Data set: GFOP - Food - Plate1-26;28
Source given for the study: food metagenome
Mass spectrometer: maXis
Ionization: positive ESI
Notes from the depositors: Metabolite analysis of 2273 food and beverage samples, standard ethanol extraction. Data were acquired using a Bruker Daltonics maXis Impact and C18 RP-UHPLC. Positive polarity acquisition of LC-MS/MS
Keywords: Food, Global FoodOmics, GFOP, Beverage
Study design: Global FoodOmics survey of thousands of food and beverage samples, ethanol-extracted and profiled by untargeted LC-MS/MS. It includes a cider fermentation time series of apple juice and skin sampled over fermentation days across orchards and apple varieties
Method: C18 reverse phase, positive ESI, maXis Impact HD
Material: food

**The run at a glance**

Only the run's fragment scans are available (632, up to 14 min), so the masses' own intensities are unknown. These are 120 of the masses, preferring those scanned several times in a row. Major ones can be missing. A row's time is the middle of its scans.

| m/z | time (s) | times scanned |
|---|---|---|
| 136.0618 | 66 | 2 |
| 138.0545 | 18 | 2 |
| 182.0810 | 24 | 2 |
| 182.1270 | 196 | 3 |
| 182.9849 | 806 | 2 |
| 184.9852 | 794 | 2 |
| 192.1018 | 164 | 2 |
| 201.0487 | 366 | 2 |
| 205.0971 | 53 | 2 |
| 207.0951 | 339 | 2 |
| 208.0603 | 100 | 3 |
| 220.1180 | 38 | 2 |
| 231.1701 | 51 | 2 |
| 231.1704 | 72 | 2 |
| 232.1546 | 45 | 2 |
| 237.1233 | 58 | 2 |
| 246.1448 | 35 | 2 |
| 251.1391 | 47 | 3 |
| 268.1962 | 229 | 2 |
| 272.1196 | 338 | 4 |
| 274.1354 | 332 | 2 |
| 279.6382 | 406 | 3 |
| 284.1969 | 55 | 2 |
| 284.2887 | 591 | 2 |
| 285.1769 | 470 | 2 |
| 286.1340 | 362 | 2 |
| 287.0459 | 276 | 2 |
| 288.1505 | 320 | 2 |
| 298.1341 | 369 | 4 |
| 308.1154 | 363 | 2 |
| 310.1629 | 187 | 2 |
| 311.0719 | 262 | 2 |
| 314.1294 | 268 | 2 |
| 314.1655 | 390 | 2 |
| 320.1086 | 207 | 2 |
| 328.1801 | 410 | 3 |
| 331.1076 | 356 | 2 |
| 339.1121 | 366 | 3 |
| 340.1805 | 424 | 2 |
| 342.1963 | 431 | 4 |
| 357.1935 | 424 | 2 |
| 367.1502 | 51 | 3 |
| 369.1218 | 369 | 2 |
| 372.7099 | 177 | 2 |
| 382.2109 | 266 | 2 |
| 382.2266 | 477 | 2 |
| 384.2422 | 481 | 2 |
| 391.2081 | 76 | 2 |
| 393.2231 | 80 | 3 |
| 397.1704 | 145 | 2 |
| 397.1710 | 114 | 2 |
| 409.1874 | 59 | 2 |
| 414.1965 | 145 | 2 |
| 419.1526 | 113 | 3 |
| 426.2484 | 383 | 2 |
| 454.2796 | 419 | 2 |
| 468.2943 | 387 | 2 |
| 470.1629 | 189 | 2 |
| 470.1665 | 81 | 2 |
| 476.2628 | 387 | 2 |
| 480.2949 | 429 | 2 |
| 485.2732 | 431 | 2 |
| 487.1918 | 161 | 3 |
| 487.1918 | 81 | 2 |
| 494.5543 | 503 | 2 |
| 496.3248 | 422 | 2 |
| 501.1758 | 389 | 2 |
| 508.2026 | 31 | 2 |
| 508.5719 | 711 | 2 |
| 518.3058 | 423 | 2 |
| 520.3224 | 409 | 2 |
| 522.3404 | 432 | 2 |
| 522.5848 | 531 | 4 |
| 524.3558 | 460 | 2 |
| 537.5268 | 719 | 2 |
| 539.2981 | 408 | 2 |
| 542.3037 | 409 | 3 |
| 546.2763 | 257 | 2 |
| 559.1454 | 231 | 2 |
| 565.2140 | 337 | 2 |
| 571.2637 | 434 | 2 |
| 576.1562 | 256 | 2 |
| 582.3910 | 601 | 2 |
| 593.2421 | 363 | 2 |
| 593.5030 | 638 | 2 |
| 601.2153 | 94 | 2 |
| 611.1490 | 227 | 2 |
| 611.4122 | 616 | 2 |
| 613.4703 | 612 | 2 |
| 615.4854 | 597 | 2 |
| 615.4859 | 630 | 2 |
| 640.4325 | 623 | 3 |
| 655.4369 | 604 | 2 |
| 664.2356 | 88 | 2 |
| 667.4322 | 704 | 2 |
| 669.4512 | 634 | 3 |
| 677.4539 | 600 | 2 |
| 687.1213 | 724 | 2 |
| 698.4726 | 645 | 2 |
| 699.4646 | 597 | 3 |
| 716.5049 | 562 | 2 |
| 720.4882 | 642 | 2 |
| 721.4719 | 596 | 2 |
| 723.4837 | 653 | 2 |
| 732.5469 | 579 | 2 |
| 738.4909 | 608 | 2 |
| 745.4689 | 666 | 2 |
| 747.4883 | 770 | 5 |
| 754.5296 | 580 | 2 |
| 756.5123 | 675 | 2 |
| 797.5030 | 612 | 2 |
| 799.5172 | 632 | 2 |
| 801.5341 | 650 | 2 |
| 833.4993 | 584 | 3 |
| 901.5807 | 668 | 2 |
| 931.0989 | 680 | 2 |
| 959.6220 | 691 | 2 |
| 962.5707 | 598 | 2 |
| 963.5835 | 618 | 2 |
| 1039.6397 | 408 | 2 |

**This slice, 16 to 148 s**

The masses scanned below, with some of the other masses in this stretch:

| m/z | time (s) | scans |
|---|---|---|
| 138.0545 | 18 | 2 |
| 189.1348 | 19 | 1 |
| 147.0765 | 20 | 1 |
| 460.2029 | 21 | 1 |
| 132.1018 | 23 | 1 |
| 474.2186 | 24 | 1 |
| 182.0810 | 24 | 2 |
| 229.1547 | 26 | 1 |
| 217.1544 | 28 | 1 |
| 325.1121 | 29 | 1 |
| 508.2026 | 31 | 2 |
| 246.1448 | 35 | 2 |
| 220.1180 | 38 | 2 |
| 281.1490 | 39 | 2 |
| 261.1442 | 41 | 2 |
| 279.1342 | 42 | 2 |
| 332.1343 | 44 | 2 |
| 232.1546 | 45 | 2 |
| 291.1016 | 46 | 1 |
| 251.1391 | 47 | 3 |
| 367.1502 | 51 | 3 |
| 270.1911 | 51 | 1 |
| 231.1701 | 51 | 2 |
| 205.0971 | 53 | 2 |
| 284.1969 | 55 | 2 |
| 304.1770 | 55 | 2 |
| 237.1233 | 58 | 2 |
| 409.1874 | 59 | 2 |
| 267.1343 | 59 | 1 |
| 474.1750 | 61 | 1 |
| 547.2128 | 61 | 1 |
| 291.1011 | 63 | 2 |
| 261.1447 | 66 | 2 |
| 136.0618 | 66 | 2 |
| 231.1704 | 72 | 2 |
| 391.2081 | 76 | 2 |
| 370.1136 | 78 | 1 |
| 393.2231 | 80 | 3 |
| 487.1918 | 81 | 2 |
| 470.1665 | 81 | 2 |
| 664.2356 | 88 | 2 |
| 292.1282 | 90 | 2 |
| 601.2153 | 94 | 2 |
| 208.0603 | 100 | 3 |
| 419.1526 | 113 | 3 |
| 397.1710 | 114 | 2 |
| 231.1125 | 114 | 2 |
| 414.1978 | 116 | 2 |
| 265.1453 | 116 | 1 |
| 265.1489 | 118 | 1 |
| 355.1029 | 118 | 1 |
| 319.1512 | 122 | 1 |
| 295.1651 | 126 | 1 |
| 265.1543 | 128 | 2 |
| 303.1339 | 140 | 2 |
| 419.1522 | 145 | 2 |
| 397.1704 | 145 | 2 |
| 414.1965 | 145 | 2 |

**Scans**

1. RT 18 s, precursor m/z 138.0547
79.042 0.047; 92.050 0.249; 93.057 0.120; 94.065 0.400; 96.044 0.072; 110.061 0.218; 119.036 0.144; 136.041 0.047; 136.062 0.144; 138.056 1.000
[M+H]+ of C7H7NO2. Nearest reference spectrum Trigonelline, C[n+]1cccc(C(=O)[O-])c1; the fit is partial, so an isomer is as likely.
Peak formulas, by exact mass:
79.042: C5H5N+•
92.050: C6H6N+ loss of CH2O2
93.057: C6H7N+•
94.065: C6H8N+ loss of CO2
96.044: C5H6NO+ loss of C2H2O
110.061: C6H8NO+ loss of CO
138.056: C7H8NO2+ (precursor)

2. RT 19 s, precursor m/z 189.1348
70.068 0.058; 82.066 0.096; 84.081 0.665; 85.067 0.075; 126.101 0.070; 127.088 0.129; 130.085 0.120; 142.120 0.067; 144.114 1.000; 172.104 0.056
[M+H]+ of Homoarginine (C7H16N4O2); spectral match. N=C(N)NCCCCC(N)C(=O)O.
Peak formulas, by exact mass:
84.081: C5H10N+
130.085: C6H12NO2+ from *CCCCC(N)C(=O)O
144.114: C6H14N3O+ loss of CH3NO

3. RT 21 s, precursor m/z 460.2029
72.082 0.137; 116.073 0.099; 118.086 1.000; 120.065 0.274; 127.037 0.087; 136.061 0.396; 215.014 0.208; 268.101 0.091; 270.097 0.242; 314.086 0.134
Small ions: 120.065 C4H10NO3+, 118.086 C5H12NO2+. No confident formula. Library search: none.

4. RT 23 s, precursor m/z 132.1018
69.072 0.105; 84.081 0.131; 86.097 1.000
C6H14NO2+; most likely C6H13NO2 as [M+H]+. No structure assigned. Confidence 0.98. Class: Carboxylic acids and derivatives.
Possible structures for C6H13NO2 [M+H]+ (probability):
Leucine, CC(C)CC(N)C(=O)O (0.32)
Isoleucine, CCC(C)C(N)C(=O)O (0.10)
Norleucine, CCCCC(N)C(=O)O (0.06)
not listed (0.52)
Peak formulas, by exact mass:
84.081: C5H10N+ loss of CH4O2
86.097: C5H12N+ loss of CH2O2

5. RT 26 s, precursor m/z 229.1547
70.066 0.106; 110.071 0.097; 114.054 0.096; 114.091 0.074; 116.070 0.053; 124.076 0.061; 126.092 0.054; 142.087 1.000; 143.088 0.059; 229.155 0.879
[M]+ of C11H21N2O3; best candidate, uncertain: Tmap, CC(C(=O)N1CCCC1C(=O)[O-])[N+](C)(C)C. Confidence 0.67.
Possible structures (probability):
Tmap, CC(C(=O)N1CCCC1C(=O)[O-])[N+](C)(C)C as [M]+ (0.67)
C[N+](C)(C)CCC(=O)N1CCCC1C(=O)O as [M]+ (in silico) (0.03)
not listed (0.30)
Peak formulas, by exact mass:
114.091: C6H12NO+
116.070: C5H10NO2+
124.076: C7H10NO+
126.092: C7H12NO+
142.087: C7H12NO2+ loss of C4H9NO
229.155: C11H21N2O3+ (precursor)

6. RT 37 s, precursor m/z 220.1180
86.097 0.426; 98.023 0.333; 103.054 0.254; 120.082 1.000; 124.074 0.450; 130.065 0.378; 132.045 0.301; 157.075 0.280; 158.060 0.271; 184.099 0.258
Likely pantothenic acid, CC(C)(CO)C(O)C(=O)NCCC(=O)O (C9H17NO5, [M+H]+). Confidence 0.85.
Possible structures for C9H17NO5 [M+H]+ (probability):
pantothenic acid, CC(C)(CO)C(O)C(=O)NCCC(=O)O (0.85)
not listed (0.15)
Peak formulas, by exact mass:
86.097: C5H12N+
98.023: C4H4NO2+
103.054: C8H7+
120.082: C8H10N+
130.065: C9H8N+
132.045: C8H6NO+

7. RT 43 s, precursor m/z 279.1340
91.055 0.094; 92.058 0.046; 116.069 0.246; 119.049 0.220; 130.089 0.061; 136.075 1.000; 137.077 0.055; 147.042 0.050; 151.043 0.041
[M+H]+ of C14H18N2O4; probably tyrosyl-proline, NC(Cc1ccc(O)cc1)C(=O)N1CCCC1C(=O)O or a near isomer. Confidence 0.74. Class: Carboxylic acids and derivatives. This scan alone may not settle the call.
Peak formulas, by exact mass:
119.049: C8H7O+
136.075: C8H10NO+

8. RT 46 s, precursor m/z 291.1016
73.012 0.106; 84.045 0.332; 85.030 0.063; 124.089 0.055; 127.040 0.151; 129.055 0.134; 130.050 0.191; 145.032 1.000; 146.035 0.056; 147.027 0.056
Likely Glutamyl-S-allylcysteine, C=CCSCC(NC(=O)CCC(N)C(=O)O)C(=O)O (C11H18N2O5S, [M+H]+). Confidence 0.80.
Possible structures for C11H18N2O5S [M+H]+ (probability):
Glutamyl-S-allylcysteine, C=CCSCC(NC(=O)CCC(N)C(=O)O)C(=O)O (0.80)
not listed (0.20)
Peak formulas, by exact mass:
73.012: C3H5S+
84.045: C4H6NO+
127.040: C6H7O3+
129.055: C6H9O3+
130.050: C5H8NO3+ from *C(=O)CCC(N)C(=O)O
145.032: C6H9O2S+ from *C(CSCC=C)C(=O)O

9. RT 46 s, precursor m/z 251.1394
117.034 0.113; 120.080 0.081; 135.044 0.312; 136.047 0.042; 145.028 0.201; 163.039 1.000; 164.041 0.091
Likely Caffeoyl putrescin, NCCCCNC(=O)C=Cc1ccc(O)c(O)c1 (C13H18N2O3, [M+H]+). Confidence 0.88.
Possible structures for C13H18N2O3 [M+H]+ (probability):
Caffeoyl putrescin, NCCCCNC(=O)C=Cc1ccc(O)c(O)c1 (0.88)
not listed (0.12)
Peak formulas, by exact mass:
117.034: C8H5O+
120.080: C8H10N+
135.044: C8H7O2+ from *C=Cc1ccc(O)c(O)c1
163.039: C9H7O3+ caffeoyl acylium

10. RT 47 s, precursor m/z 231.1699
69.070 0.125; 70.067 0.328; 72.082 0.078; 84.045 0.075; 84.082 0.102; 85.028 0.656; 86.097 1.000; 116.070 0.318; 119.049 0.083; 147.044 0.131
[M+H]+ of C11H22N2O3; a weak lead is ValylIsoleucine, CCC(C)C(NC(=O)C(N)C(C)C)C(=O)O or something close to it. Confidence 0.60.
Peak formulas, by exact mass:
69.070: C5H9+
84.045: C4H6NO+
85.028: C4H5O2+
86.097: C5H12N+
116.070: C5H10NO2+
119.049: C8H7O+

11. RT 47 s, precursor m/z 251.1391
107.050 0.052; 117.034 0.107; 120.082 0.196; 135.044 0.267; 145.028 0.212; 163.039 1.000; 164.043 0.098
Likely Caffeoyl putrescin, NCCCCNC(=O)C=Cc1ccc(O)c(O)c1 (C13H18N2O3, [M+H]+). Confidence 0.87.
Possible structures for C13H18N2O3 [M+H]+ (probability):
Caffeoyl putrescin, NCCCCNC(=O)C=Cc1ccc(O)c(O)c1 (0.87)
not listed (0.13)
Peak formulas, by exact mass:
107.050: C7H7O+
117.034: C8H5O+
120.082: C8H10N+
135.044: C8H7O2+ from *C=Cc1ccc(O)c(O)c1
163.039: C9H7O3+ caffeoyl acylium

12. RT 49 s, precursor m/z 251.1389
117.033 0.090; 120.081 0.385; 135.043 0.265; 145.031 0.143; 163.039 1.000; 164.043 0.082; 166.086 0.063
[M+H]+ of C13H18N2O3; best candidate, uncertain: Caffeoyl putrescin, NCCCCNC(=O)C=Cc1ccc(O)c(O)c1. Confidence 0.59.
Possible structures for C13H18N2O3 [M+H]+ (probability):
Caffeoyl putrescin, NCCCCNC(=O)C=Cc1ccc(O)c(O)c1 (0.59)
4,4-diamino-1-(3,4-dihydroxyphenyl)hept-1-en-3-one, CCCC(N)(N)C(=O)C=Cc1ccc(O)c(O)c1 (0.04)
6,6-diamino-1-(3,4-dihydroxyphenyl)-4-methylhex-1-en-3-one, CC(CC(N)N)C(=O)C=Cc1ccc(O)c(O)c1 (0.03)
not listed (0.34)
Peak formulas, by exact mass:
117.033: C8H5O+
120.081: C8H10N+
135.043: C8H7O2+
163.039: C9H7O3+ loss of C4H12N2
166.086: C9H12NO2+ loss of C4H7NO

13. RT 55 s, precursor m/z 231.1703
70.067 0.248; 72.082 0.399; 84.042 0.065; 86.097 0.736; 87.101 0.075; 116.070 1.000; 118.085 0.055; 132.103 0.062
[M+H]+ of C11H22N2O3; a weak lead is H-Ile-Val-OH, CCC(C)C(N)C(=O)NC(C(=O)O)C(C)C or something close to it. Confidence 0.52. Class: Carboxylic acids and derivatives. This scan alone may not settle the call.
Possible structures for C11H22N2O3 [M+H]+ (probability):
H-Ile-Val-OH, CCC(C)C(N)C(=O)NC(C(=O)O)C(C)C (0.09)
Leucylvaline, CC(C)CC(N)C(=O)NC(C(=O)O)C(C)C (0.07)
not listed (0.84)
Peak formulas, by exact mass:
86.097: C5H12N+
116.070: C5H10NO2+

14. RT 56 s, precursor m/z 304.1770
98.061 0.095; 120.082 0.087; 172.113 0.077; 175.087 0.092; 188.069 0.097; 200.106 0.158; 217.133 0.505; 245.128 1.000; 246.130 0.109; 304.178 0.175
[M+H]+ of C15H21N5O2; probably N=C(N)NCCCC1NC(=O)C(Cc2ccccc2)NC1=O or a near isomer. Confidence 0.74.
Peak formulas, by exact mass:
98.061: C5H8NO+
172.113: C12H14N+
175.087: C10H11N2O+
200.106: C13H14NO+
217.133: C13H17N2O+ loss of C2H5N3O
245.128: C14H17N2O2+ loss of CH5N3
304.178: C15H22N5O2+ (precursor)

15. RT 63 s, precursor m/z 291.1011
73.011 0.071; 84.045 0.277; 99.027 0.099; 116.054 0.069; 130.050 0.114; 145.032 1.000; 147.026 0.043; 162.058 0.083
[M+H]+ of C11H18N2O5S; best candidate, uncertain: CC=CSCC(NC(=O)CCC(N)C(=O)O)C(=O)O. Confidence 0.64.
Possible structures for C11H18N2O5S [M+H]+ (probability):
CC=CSCC(NC(=O)CCC(N)C(=O)O)C(=O)O (0.64)
not listed (0.36)
Peak formulas, by exact mass:
73.011: C3H5S+
84.045: C4H6NO+
99.027: C5H7S+
116.054: C5H10NS+
130.050: C5H8NO3+
145.032: C6H9O2S+
147.026: C9H7S+
162.058: C6H12NO2S+

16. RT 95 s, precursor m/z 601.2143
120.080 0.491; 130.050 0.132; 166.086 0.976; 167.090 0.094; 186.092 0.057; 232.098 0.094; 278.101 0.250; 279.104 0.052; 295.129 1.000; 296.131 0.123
Small ions: 130.050 C5H8NO3+, 120.080 C8H10N+. No confident formula. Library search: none.

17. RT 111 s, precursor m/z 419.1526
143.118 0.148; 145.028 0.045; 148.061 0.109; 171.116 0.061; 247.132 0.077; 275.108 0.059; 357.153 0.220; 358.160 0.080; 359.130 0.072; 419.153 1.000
Mass differences fit C2H4O2 to 359.130. Candidate ion formulas, none certain: C20H21F2N4O4+, score 0.83. The first would be C20H20F2N4O4 as [M+H]+. If C20H21F2N4O4+: assigned product ions: 359.130 C18H17F2N4O2+, 357.153 C19H19F2N4O+, 247.132 C15H19O3+, 171.116 C13H15+, 148.061 C5H10NO4+, 145.028 C9H5O2+, 143.118 C7H15N2O+. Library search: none.

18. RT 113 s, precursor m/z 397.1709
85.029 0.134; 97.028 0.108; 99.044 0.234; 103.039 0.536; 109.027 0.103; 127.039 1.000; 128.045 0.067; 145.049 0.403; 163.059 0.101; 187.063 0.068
C16H29O11+; most likely C16H28O11 as [M+H]+. No structure assigned. Confidence 0.98.
Peak formulas, by exact mass:
85.029: C4H5O2+
97.028: C5H5O2+
99.044: C5H7O2+
103.039: C4H7O3+
127.039: C6H7O3+
145.049: C6H9O4+
163.059: C6H11O5+

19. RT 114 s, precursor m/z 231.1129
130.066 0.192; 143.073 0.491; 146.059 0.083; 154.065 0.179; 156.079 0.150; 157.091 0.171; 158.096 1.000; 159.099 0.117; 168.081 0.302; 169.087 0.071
[M+H]+ of Tetrahydroharman-3-carboxylic acid (C13H14N2O2); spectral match. CC1NC(C(=O)O)Cc2c1[nH]c1ccccc21.
Peak formulas, by exact mass:
130.066: C9H8N+ indolylmethyl (quinolinium)
143.073: C10H9N+•
146.059: C9H8NO+ loss of C4H7NO
154.065: C11H8N+ loss of C2H7NO2
158.096: C11H12N+ loss of C2H3NO2
168.081: C12H10N+ loss of CH5NO2

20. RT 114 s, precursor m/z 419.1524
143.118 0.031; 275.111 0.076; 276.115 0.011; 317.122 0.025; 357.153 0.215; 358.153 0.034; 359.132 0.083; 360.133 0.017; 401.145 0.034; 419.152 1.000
Elutes with scan 18, and the two masses fit one molecule, C16H28O11, as [M+H]+ there and [M+Na]+ here. So this ion is probably C16H28NaO11+.
Possible structures for C16H28O11 [M+Na]+ (probability):
CC(O)C(C)OC1OC(COC(=O)CC(C)(O)CC(=O)O)C(O)C(O)C1O (in silico) (0.10)
not listed (0.90)
Peak formulas, by exact mass:
357.153: C15H26NaO8+ loss of CH2O3
419.152: C16H28NaO11+ (precursor)

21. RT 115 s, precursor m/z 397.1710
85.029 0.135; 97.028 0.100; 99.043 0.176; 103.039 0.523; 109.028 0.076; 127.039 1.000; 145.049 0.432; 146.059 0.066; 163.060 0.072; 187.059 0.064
C16H29O11+; most likely C16H28O11 as [M+H]+. No structure assigned. Confidence 0.98.
Peak formulas, by exact mass:
85.029: C4H5O2+
97.028: C5H5O2+
103.039: C4H7O3+
109.028: C6H5O2+
127.039: C6H7O3+
145.049: C6H9O4+
163.060: C6H11O5+

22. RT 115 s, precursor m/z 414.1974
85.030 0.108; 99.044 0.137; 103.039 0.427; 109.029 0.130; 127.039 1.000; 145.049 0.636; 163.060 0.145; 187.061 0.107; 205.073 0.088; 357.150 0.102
Comes out with scan 18, and together they fit one molecule, C16H28O11, as [M+H]+ there and [M+NH4]+ here. So this ion is probably C16H32NO11+.
Peak formulas, by exact mass:
99.044: C5H7O2+
103.039: C4H7O3+
109.029: C6H5O2+
127.039: C6H7O3+
145.049: C6H9O4+
163.060: C6H11O5+

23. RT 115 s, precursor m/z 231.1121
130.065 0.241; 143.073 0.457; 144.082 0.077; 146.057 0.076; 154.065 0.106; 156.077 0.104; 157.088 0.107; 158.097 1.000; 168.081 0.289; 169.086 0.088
[M+H]+, C13H14N2O2, CC1NC(C(=O)O)Cc2c1[nH]c1ccccc21, Tetrahydroharman-3-carboxylic acid [level 2].
Peak formulas, by exact mass:
130.065: C9H8N+ indolylmethyl (quinolinium)
143.073: C10H9N+•
154.065: C11H8N+ loss of C2H7NO2
157.088: C11H11N+•
158.097: C11H12N+ loss of C2H3NO2
168.081: C12H10N+ loss of CH5NO2

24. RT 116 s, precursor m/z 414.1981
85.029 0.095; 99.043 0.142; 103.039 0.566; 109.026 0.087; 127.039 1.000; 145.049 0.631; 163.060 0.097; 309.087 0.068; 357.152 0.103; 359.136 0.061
Elutes with scan 18, and together they fit one molecule, C16H28O11, as [M+H]+ there and [M+NH4]+ here. The ion is then C16H32NO11+.
Peak formulas, by exact mass:
85.029: C4H5O2+
99.043: C5H7O2+
103.039: C4H7O3+
127.039: C6H7O3+
145.049: C6H9O4+
163.060: C6H11O5+

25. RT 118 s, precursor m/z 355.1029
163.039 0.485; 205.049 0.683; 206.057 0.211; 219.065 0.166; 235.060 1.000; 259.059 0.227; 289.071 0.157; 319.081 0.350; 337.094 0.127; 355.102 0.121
Level 3: C16H18O9 | [M+H]+ | Isobiflorin or isomer | Cc1cc(=O)c2c(O)cc(O)c(C3OC(CO)C(O)C(O)C3O)c2o1.
Peak formulas, by exact mass:
163.039: C9H7O3+
205.049: C11H9O4+
206.057: C11H10O4+•
219.065: C12H11O4+
235.060: C12H11O5+
259.059: C14H11O5+
289.071: C15H13O6+
319.081: C16H15O7+ loss of 2 H2O
337.094: C16H17O8+ loss of H2O
355.102: C16H19O9+ (precursor)

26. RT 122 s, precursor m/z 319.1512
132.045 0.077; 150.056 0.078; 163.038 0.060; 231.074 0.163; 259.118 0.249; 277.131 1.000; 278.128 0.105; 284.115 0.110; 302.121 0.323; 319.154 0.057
Best ion formula, uncertain: C14H19N6O3+. Confidence 0.77.
Peak formulas, by exact mass:
132.045: C8H6NO+
150.056: C8H8NO2+
163.038: C9H7O3+
231.074: C10H9N5O2+•
259.118: C13H15N4O2+ loss of CH4N2O
277.131: C13H17N4O3+ loss of CH2N2
284.115: C14H14N5O2+ loss of H2O + NH3
319.154: C14H19N6O3+ (precursor)

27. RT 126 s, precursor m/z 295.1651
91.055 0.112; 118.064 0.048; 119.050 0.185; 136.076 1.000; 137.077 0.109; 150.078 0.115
[M+H]+ of C15H22N2O4: H-Tyr-Leu-OH, CC(C)CC(NC(=O)C(N)Cc1ccc(O)cc1)C(=O)O, or an isomer much like it. Confidence 0.95.
Possible structures for C15H22N2O4 [M+H]+ (probability):
H-Tyr-Leu-OH, CC(C)CC(NC(=O)C(N)Cc1ccc(O)cc1)C(=O)O (0.40)
H-Tyr-Ile-OH, CCC(C)C(NC(=O)C(N)Cc1ccc(O)cc1)C(=O)O (0.09)
not listed (0.51)
Peak formulas, by exact mass:
91.055: C7H7+
118.064: C8H8N+
119.050: C8H7O+
136.076: C8H10NO+
150.078: C8H10N2O+•

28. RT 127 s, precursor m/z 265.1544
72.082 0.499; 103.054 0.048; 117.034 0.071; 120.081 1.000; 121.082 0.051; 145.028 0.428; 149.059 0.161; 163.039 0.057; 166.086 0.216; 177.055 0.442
Likely Feruloylputrescine, COc1cc(C=CC(=O)NCCCCN)ccc1O (C14H20N2O3, [M+H]+). Confidence 0.88. Class: Cinnamic acids and derivatives.
Possible structures for C14H20N2O3 [M+H]+ (probability):
Feruloylputrescine, COc1cc(C=CC(=O)NCCCCN)ccc1O (0.88)
not listed (0.12)
Peak formulas, by exact mass:
72.082: C4H10N+ from *CCCCN
103.054: C8H7+
117.034: C8H5O+
120.081: C8H10N+
145.028: C9H5O2+
149.059: C9H9O2+ from *C=Cc1ccc(O)c(OC)c1
163.039: C9H7O3+ caffeoyl acylium
166.086: C9H12NO2+ loss of C5H9NO
177.055: C10H9O3+ feruloyl acylium

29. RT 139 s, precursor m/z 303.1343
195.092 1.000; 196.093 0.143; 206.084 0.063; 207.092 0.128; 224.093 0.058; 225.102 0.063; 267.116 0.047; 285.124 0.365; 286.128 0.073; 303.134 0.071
[M+H]+ of C16H18N2O4; best candidate, uncertain: Aspergillspin B, OCC(O)C(O)CC(O)c1nccc2c1[nH]c1ccccc12. Confidence 0.62.
Possible structures for C16H18N2O4 [M+H]+ (probability):
Aspergillspin B, OCC(O)C(O)CC(O)c1nccc2c1[nH]c1ccccc12 (0.62)
not listed (0.38)
Peak formulas, by exact mass:
195.092: C13H11N2+
207.092: C14H11N2+
225.102: C14H13N2O+ loss of C2H6O3
285.124: C16H17N2O3+ loss of H2O
303.134: C16H19N2O4+ (precursor)

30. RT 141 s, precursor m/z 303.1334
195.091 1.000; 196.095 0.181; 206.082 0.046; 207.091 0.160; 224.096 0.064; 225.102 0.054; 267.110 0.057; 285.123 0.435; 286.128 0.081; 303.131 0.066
[M+H]+ of C16H18N2O4; best candidate, uncertain: Aspergillspin B, OCC(O)C(O)CC(O)c1nccc2c1[nH]c1ccccc12. Confidence 0.63. Class: Harmala alkaloids.
Possible structures for C16H18N2O4 [M+H]+ (probability):
Aspergillspin B, OCC(O)C(O)CC(O)c1nccc2c1[nH]c1ccccc12 (0.63)
not listed (0.37)
Peak formulas, by exact mass:
195.091: C13H11N2+
206.082: C11H12NO3+ loss of C5H7NO
207.091: C14H11N2+
225.102: C14H13N2O+ loss of C2H6O3
285.123: C16H17N2O3+ loss of H2O
303.131: C16H19N2O4+ (precursor)

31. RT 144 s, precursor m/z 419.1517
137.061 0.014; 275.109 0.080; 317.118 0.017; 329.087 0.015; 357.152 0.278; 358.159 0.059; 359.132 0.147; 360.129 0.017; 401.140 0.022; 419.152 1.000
C16H28NaO11+; most likely C16H28O11 as [M+Na]+. No structure assigned. Confidence 0.98.
Possible structures for C16H28O11 [M+Na]+ (probability):
CC(O)C(C)OC1OC(COC(=O)CC(C)(O)CC(=O)O)C(O)C(O)C1O (in silico) (0.10)
not listed (0.90)
Peak formulas, by exact mass:
275.109: C10H20NaO7+
357.152: C15H26NaO8+ loss of CH2O3
359.132: C14H24NaO9+ loss of C2H4O2
401.140: C16H26NaO10+ loss of H2O
419.152: C16H28NaO11+ (precursor)

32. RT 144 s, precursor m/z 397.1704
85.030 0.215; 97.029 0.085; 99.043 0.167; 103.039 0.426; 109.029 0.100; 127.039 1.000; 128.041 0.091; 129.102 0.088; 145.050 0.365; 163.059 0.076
Appears at about the same time as scan 31, and the two masses fit one molecule, C16H28O11, as [M+Na]+ there and [M+H]+ here. The ion is then C16H29O11+.
Peak formulas, by exact mass:
85.030: C4H5O2+
97.029: C5H5O2+
99.043: C5H7O2+
103.039: C4H7O3+
109.029: C6H5O2+
127.039: C6H7O3+
145.050: C6H9O4+
163.059: C6H11O5+

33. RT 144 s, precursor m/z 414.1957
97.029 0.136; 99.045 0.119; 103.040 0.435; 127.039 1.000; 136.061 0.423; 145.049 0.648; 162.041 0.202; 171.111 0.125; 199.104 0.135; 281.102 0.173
Elutes with scan 31, and the two masses fit one molecule, C16H28O11, as [M+Na]+ there and [M+NH4]+ here. The ion is then C16H32NO11+.
Peak formulas, by exact mass:
97.029: C5H5O2+
103.040: C4H7O3+
127.039: C6H7O3+
145.049: C6H9O4+
281.102: C14H17O6+

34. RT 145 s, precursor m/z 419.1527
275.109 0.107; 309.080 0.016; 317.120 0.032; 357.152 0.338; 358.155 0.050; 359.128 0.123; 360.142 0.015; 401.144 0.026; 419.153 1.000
C16H28NaO11+; most likely C16H28O11 as [M+Na]+. No structure assigned. Confidence 0.98.
Possible structures for C16H28O11 [M+Na]+ (probability):
CC(O)C(C)OC1OC(COC(=O)CC(C)(O)CC(=O)O)C(O)C(O)C1O (in silico) (0.10)
not listed (0.90)
Peak formulas, by exact mass:
275.109: C10H20NaO7+
317.120: C12H22NaO8+
357.152: C15H26NaO8+ loss of CH2O3
401.144: C16H26NaO10+ loss of H2O
419.153: C16H28NaO11+ (precursor)

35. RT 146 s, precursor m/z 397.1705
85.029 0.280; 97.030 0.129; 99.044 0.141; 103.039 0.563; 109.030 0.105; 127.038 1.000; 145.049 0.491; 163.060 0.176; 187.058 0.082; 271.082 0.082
Appears at about the same time as scan 31, and together they fit one molecule, C16H28O11, as [M+Na]+ there and [M+H]+ here. So this ion is probably C16H29O11+.
Peak formulas, by exact mass:
85.029: C4H5O2+
99.044: C5H7O2+
103.039: C4H7O3+
127.038: C6H7O3+
145.049: C6H9O4+
163.060: C6H11O5+

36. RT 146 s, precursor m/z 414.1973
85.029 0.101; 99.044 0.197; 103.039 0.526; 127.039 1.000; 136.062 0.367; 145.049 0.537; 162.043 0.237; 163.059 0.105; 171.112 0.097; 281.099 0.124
Appears at about the same time as scan 31, and together they fit one molecule, C16H28O11, as [M+Na]+ there and [M+NH4]+ here. That would make the ion C16H32NO11+.
Peak formulas, by exact mass:
85.029: C4H5O2+
99.044: C5H7O2+
103.039: C4H7O3+
127.039: C6H7O3+
145.049: C6H9O4+

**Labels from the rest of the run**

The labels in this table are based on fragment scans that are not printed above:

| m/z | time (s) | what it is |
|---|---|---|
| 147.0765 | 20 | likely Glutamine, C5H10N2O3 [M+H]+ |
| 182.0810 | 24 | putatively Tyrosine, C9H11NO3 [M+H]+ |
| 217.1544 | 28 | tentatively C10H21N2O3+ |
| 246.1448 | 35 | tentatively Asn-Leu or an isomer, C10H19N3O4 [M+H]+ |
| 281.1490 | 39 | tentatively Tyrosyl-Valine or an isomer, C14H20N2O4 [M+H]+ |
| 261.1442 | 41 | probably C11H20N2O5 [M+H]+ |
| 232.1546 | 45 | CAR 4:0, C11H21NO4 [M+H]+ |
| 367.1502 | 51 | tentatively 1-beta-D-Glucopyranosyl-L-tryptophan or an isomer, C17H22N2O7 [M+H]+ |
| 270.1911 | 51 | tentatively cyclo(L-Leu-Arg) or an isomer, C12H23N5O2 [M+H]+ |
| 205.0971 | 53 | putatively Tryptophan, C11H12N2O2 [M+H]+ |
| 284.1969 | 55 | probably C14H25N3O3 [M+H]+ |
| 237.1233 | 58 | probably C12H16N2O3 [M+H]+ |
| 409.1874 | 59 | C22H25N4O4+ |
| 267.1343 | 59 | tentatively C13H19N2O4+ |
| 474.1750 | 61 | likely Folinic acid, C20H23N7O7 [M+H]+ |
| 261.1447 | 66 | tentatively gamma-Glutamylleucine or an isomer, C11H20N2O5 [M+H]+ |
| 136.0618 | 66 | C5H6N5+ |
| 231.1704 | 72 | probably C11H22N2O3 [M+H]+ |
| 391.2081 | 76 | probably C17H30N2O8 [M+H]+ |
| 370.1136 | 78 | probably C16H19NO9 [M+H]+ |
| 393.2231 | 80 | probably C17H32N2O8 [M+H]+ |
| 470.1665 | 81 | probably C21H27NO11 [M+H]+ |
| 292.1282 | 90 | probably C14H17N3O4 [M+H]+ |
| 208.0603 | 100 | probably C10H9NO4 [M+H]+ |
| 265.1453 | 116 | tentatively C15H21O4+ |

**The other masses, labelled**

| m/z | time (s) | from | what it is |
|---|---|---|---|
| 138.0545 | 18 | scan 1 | tentatively Trigonelline or an isomer, C7H7NO2 [M+H]+ |
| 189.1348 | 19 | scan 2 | putatively Homoarginine, C7H16N4O2 [M+H]+ |
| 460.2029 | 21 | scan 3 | unknown |
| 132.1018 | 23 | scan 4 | probably C6H13NO2 [M+H]+ |
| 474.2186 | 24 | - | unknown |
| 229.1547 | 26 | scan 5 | tentatively Tmap, C11H21N2O3 [M]+ |
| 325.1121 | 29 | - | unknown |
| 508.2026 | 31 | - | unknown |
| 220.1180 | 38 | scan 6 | likely pantothenic acid, C9H17NO5 [M+H]+ |
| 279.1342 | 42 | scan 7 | likely tyrosyl-proline or an isomer, C14H18N2O4 [M+H]+ |
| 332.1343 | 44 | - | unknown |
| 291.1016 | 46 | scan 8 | likely Glutamyl-S-allylcysteine, C11H18N2O5S [M+H]+ |
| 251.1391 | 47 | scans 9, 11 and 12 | likely Caffeoyl putrescin, C13H18N2O3 [M+H]+ |
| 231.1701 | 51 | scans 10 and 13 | tentatively ValylIsoleucine or an isomer, C11H22N2O3 [M+H]+ |
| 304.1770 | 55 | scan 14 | likely N=C(N)NCCCC1NC(=O)C(Cc2ccccc2)NC1=O or an isomer, C15H21N5O2 [M+H]+ |
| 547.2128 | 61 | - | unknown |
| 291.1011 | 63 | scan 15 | tentatively CC=CSCC(NC(=O)CCC(N)C(=O)O)C(=O)O, C11H18N2O5S [M+H]+ |
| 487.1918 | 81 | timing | probably [M+NH4]+ of the molecule that gives 470.1665 (C21H27NO11) |
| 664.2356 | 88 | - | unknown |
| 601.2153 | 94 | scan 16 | unknown |
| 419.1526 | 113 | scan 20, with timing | probably [M+Na]+ of the molecule that gives 397.1710 (C16H28O11) |
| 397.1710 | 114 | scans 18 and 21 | probably C16H28O11 [M+H]+ |
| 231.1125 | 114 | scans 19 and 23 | putatively Tetrahydroharman-3-carboxylic acid, C13H14N2O2 [M+H]+ |
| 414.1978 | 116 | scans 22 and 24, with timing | probably [M+NH4]+ of the molecule that gives 397.1710 (C16H28O11) |
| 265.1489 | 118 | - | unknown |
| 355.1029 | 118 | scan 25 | tentatively Isobiflorin or an isomer, C16H18O9 [M+H]+ |
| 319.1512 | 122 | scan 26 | tentatively C14H19N6O3+ |
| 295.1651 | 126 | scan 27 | H-Tyr-Leu-OH or an isomer, C15H22N2O4 [M+H]+ |
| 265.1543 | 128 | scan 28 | likely Feruloylputrescine, C14H20N2O3 [M+H]+ |
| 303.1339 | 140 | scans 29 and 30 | tentatively Aspergillspin B, C16H18N2O4 [M+H]+ |
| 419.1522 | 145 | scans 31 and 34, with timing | probably [M+Na]+ of the molecule that gives 397.1704 (C16H28O11) |
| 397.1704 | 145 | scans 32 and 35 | probably C16H28O11 [M+H]+ |
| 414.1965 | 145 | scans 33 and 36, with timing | probably [M+NH4]+ of the molecule that gives 397.1704 (C16H28O11) |

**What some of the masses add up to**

- At 81 s, 2 masses probably come from one molecule, C21H27NO11: 470.1665 [M+H]+ and 487.1918 [M+NH4]+.
- At 114 s, 3 masses probably come from one molecule, C16H28O11: 397.1710 [M+H]+, 419.1526 [M+Na]+ and 414.1978 [M+NH4]+.
- At 145 s, 3 masses probably come from one molecule, C16H28O11: 397.1704 [M+H]+, 419.1522 [M+Na]+ and 414.1965 [M+NH4]+.